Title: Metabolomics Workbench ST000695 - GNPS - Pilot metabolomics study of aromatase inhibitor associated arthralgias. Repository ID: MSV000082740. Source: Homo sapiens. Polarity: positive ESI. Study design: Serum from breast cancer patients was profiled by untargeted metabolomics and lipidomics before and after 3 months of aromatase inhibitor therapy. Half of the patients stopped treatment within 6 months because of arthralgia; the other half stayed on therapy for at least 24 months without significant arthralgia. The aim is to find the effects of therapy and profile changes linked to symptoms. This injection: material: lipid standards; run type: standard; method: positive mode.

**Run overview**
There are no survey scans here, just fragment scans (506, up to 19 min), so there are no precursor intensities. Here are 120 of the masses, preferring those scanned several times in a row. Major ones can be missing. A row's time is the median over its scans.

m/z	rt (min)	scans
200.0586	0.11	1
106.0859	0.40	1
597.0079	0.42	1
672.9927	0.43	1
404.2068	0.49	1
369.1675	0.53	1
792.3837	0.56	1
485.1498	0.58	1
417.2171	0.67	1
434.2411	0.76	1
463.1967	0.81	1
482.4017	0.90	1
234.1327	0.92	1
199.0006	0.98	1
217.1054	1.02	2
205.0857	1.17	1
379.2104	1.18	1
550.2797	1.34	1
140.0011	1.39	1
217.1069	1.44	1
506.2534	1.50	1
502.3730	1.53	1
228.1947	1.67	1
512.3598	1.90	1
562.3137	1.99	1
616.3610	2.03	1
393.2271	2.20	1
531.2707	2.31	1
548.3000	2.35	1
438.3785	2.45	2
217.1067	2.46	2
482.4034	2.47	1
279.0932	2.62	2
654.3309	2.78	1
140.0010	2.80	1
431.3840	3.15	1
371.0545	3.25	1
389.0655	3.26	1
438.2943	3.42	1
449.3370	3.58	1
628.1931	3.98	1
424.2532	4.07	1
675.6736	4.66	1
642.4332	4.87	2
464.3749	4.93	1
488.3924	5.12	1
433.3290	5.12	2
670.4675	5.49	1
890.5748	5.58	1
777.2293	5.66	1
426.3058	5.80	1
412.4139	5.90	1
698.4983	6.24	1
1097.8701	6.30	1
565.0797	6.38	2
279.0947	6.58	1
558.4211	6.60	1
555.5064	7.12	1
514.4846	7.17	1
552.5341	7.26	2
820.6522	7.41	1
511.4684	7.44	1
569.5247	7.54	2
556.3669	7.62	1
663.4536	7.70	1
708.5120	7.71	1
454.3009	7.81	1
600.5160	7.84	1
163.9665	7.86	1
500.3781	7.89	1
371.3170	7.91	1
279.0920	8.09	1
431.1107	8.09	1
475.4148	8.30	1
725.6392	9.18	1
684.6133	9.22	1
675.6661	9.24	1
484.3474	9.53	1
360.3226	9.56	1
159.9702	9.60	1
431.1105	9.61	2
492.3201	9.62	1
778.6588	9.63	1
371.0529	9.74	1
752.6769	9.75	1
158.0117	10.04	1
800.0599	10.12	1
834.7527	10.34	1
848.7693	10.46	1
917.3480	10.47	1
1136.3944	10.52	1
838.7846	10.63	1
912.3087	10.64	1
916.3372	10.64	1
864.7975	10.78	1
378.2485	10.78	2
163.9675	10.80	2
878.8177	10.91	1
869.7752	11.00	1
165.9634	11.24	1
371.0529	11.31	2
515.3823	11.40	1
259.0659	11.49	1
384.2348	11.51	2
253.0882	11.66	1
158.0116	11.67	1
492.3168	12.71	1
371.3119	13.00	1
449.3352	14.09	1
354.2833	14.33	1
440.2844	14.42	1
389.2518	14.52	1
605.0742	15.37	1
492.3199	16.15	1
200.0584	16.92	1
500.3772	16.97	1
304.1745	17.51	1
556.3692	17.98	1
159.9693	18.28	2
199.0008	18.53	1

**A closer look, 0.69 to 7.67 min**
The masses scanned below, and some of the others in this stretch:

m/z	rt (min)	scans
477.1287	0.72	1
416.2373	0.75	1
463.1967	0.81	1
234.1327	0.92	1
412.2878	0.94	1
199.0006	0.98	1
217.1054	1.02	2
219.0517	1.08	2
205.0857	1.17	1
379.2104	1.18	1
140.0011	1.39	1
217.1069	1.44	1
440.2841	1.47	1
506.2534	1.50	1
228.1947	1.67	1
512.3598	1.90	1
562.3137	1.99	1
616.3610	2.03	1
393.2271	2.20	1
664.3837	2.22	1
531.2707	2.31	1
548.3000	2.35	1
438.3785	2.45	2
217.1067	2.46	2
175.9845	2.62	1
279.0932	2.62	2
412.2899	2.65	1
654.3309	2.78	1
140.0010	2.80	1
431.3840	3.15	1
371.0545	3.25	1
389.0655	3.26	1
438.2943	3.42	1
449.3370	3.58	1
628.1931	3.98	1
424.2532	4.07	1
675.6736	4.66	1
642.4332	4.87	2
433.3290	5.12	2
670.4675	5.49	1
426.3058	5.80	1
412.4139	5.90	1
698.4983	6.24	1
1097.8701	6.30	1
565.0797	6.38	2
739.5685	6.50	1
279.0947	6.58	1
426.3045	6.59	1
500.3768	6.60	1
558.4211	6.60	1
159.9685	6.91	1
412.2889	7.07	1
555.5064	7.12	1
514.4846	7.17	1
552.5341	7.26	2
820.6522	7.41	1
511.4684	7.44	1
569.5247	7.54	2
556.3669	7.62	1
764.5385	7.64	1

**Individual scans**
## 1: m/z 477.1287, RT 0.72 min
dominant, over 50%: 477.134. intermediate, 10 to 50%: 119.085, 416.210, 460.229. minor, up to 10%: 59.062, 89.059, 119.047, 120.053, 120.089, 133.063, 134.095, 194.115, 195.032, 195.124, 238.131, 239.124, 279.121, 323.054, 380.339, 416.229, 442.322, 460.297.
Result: Small ions: 119.085 C9H11+, 89.059 C4H9O2+. No formula scored well. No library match.

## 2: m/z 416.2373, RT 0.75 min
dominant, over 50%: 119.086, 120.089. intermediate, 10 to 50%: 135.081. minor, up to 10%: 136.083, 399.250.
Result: Small ions: 119.086 C9H11+. Candidate ion formulas, none certain: C19H34N3O7+, score 0.10. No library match.

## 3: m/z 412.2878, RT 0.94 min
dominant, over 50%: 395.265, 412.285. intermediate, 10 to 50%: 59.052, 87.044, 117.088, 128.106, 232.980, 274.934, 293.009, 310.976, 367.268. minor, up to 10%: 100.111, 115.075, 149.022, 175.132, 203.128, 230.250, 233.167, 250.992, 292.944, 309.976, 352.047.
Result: Losses from the precursor: CH3NO to 367.268. Small ions: 100.111 C6H14N+, 87.044 C4H7O2+. Candidate ion formulas, none certain: C19H42NO8+, score 0.32. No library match.

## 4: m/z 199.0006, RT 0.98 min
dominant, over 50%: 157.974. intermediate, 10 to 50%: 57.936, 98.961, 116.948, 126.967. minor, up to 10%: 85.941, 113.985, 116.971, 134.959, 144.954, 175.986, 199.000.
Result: Likely inorganic or metal-containing ion. Confidence 0.80.

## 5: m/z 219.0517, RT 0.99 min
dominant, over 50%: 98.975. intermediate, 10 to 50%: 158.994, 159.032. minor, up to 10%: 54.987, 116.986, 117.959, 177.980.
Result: Likely metal adduct ion. Confidence 0.60.

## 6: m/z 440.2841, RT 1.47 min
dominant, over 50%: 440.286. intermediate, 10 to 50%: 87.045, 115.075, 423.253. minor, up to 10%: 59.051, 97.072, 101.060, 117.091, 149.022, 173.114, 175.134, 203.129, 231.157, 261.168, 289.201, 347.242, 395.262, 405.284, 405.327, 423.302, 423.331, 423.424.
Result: Losses from the precursor: CH3NO to 395.262. Small ions: 87.045 C4H7O2+. Candidate ion formulas, none certain: C24H42NO4S+, score 0.09. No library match.

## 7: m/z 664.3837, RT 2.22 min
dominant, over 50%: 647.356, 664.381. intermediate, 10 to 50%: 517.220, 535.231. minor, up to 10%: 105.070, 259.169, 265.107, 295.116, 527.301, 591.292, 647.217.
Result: Losses from the precursor: NH3 to 647.356. Small ions: 105.070 C8H9+. Candidate ion formulas, none certain: C40H52F2NO5+, score 0.10. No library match.

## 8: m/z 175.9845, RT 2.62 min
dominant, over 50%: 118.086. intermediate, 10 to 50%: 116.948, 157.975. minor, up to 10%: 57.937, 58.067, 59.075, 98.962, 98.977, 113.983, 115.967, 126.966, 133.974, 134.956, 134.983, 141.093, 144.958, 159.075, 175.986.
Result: Likely inorganic or metal-containing ion. Confidence 0.80.

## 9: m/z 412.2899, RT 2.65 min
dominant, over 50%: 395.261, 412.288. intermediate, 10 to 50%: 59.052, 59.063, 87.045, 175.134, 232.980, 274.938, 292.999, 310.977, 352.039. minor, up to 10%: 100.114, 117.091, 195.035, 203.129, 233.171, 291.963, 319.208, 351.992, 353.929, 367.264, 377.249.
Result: Losses from the precursor: NH3 to 395.261. Small ions: 87.045 C4H7O2+. No formula scored well. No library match.

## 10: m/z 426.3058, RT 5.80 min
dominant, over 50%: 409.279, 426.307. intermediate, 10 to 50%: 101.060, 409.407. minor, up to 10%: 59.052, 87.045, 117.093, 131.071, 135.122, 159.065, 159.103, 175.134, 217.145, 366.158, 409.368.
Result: Tentative composition C20H44NO8+. Confidence 0.57.
Structure candidates for C20H40O8 [M+NH4]+, most likely first: 11% CC(=O)OCC(C)OCC(C)OCC(C)OCC(C)OCC(C)OCC(C)O (in silico) | 89% none of these
Assigned peaks: 87.045 C4H7O2+ | 101.060 C5H9O2+ | 131.071 C6H11O3+ | 409.279 C20H41O8+ loss of NH3 | 426.307 C20H44NO8+ precursor

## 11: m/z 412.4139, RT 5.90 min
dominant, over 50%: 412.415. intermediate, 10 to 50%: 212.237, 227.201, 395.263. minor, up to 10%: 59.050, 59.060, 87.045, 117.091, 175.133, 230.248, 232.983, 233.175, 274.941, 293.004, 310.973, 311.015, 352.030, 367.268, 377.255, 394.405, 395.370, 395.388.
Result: Tentative composition C26H54NO2+.

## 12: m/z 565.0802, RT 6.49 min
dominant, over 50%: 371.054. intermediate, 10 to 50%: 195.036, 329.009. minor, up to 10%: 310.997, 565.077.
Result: Candidate ion formulas, none certain: C27H22N2O8PS+, score 0.11. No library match.

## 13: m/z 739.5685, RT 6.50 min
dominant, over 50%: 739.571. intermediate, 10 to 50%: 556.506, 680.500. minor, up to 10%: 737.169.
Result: Probably SM 35:1;O2, C40H81N2O6P, as [M+Na]+. Confidence 0.78.
Assigned peaks: 680.500 C37H72NNaO6P+ loss of C3H9N | 739.571 C40H81N2NaO6P+ precursor

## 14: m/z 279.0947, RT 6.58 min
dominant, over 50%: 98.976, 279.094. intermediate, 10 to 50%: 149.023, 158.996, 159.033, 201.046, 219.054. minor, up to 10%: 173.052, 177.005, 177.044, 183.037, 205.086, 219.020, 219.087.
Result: The ion is C18H16OP+. Some main peaks are unassigned, so the spectrum may be mixed.

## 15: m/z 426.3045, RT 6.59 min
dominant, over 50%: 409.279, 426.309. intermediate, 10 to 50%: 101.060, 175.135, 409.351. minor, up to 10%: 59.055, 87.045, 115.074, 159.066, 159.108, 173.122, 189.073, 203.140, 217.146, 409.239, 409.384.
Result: Losses from the precursor: NH3 to 409.279. Small ions: 87.045 C4H7O2+. Candidate ion formulas, none certain: C24H44NO3S+, score 0.10. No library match.

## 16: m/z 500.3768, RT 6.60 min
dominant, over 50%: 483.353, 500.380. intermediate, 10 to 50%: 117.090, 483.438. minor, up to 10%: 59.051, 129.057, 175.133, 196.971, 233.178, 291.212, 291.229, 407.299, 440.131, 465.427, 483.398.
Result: Tentatively PPG (8), CC(O)COC(C)COC(C)COC(C)COC(C)COC(C)COC(C)COC(C)CO or a related isomer (C24H50O9, [M+NH4]+). Confidence 0.64. Likely class: Organooxygen compounds.
Structure candidates for C24H50O9 [M+NH4]+, most likely first: 9% PPG (8), CC(O)COC(C)COC(C)COC(C)COC(C)COC(C)COC(C)COC(C)CO | 7% CC(O)COC(C)COC(C)COC(C)COCC(C)OCC(C)OCC(C)OCC(C)O | 6% OCCCOCCCOCCCOCCCOCCCOCCCOCCCOCCCO | 78% none of these
Assigned peaks: 117.090 C6H13O2+ | 175.133 C9H19O3+ | 407.299 C21H43O7+ | 483.353 C24H51O9+ loss of NH3 | 500.380 C24H54NO9+ precursor

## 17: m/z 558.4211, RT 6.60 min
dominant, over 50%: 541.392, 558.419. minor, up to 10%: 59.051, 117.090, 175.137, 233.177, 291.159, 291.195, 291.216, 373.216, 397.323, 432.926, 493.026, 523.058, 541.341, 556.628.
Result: Tentative composition C27H60NO10+. The call may need more than this one scan. Confidence 0.61.
Structure candidates for C27H56O10 [M+NH4]+, most likely first: 10% PPG (9), CC(O)COC(C)COC(C)COC(C)COC(C)COC(C)COC(C)COC(C)COC(C)CO | 90% none of these
Assigned peaks: 117.090 C6H13O2+ | 291.159 C17H23O4+ | 541.392 C27H57O10+ loss of NH3 | 558.419 C27H60NO10+ precursor

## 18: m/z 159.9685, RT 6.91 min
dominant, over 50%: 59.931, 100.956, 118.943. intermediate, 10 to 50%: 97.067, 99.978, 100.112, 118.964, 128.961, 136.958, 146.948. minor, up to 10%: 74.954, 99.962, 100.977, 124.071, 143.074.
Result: Likely inorganic or metal-containing ion. Confidence 0.80.

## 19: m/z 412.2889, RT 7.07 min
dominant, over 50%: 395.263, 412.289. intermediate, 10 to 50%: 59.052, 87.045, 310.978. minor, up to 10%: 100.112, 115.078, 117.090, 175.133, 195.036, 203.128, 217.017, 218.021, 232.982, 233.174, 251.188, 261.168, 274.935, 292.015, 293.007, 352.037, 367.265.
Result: Losses from the precursor: NH3 to 395.263, CH3NO to 367.265. Small ions: 100.112 C6H14N+, 87.045 C4H7O2+. No formula scored well. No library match.

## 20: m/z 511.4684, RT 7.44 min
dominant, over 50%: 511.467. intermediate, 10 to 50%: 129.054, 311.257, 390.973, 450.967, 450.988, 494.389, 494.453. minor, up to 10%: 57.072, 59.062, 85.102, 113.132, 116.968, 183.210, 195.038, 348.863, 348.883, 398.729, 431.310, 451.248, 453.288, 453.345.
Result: Tentative composition C32H63O4+. Another ion of the same compound would help confirm this.

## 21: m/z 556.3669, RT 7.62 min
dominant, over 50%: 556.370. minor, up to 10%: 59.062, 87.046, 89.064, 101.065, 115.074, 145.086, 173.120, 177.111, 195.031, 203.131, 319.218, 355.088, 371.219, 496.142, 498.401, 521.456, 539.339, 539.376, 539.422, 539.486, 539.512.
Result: Losses from the precursor: NH3 to 539.339. No formula scored well. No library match.

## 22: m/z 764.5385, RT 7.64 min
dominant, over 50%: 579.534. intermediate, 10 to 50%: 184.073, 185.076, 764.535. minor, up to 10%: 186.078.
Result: Level 3: PS 34:0 | C40H78NO10P | [M+H]+.
Assigned peaks: 579.534 C37H71O4+ | 764.535 C40H79NO10P+ precursor

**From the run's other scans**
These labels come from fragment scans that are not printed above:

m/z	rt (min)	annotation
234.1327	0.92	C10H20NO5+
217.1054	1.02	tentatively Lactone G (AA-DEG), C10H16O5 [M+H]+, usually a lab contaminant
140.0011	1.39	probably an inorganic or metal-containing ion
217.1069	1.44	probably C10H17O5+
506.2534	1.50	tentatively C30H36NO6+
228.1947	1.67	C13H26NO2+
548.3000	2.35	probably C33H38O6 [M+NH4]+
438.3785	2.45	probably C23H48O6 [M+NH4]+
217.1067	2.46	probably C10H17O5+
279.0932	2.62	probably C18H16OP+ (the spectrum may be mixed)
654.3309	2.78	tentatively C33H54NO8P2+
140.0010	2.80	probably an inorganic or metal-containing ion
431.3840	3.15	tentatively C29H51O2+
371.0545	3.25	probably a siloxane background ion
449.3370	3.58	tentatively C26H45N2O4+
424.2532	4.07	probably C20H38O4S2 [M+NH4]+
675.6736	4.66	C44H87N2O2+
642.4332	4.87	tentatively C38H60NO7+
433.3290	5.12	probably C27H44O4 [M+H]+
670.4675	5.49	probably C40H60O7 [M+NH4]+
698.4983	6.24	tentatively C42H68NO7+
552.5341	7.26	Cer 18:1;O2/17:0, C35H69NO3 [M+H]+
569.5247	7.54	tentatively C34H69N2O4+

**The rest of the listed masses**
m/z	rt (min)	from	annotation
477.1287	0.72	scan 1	unknown
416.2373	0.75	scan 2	unknown
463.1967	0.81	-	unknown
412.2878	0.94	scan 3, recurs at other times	unknown (perhaps background, or a peak's tail)
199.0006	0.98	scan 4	probably an inorganic or metal-containing ion
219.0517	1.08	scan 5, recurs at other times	probably a metal adduct ion (perhaps background, or a peak's tail)
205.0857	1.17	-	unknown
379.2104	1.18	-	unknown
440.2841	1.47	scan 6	unknown
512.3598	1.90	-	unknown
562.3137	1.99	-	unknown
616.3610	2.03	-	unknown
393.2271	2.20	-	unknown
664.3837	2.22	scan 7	unknown
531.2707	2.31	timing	probably [M+H]+ of the molecule that gives 548.3000 (C33H38O6)
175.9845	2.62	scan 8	probably an inorganic or metal-containing ion
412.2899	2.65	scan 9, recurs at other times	unknown (perhaps background, or a peak's tail)
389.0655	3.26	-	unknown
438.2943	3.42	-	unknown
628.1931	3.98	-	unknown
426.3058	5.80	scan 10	tentatively C20H44NO8+
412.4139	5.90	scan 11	tentatively C26H54NO2+
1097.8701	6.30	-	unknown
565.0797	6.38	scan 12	unknown
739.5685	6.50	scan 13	likely SM 35:1;O2, C40H81N2O6P [M+Na]+
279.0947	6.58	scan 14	probably C18H16OP+ (the spectrum may be mixed)
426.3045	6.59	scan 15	unknown
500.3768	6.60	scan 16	tentatively PPG (8) or an isomer, C24H50O9 [M+NH4]+, usually a lab contaminant
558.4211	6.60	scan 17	tentatively C27H60NO10+
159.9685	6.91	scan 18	probably an inorganic or metal-containing ion
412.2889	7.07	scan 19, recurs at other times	unknown (perhaps background, or a peak's tail)
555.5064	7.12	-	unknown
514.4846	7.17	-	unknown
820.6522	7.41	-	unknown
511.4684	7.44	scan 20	tentatively C32H63O4+
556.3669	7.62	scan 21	unknown
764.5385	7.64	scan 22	PS 34:0, C40H78NO10P [M+H]+

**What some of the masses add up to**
- At 2.35 min, 2 masses probably come from one molecule, C33H38O6: 548.3000 [M+NH4]+ and 531.2707 [M+H]+.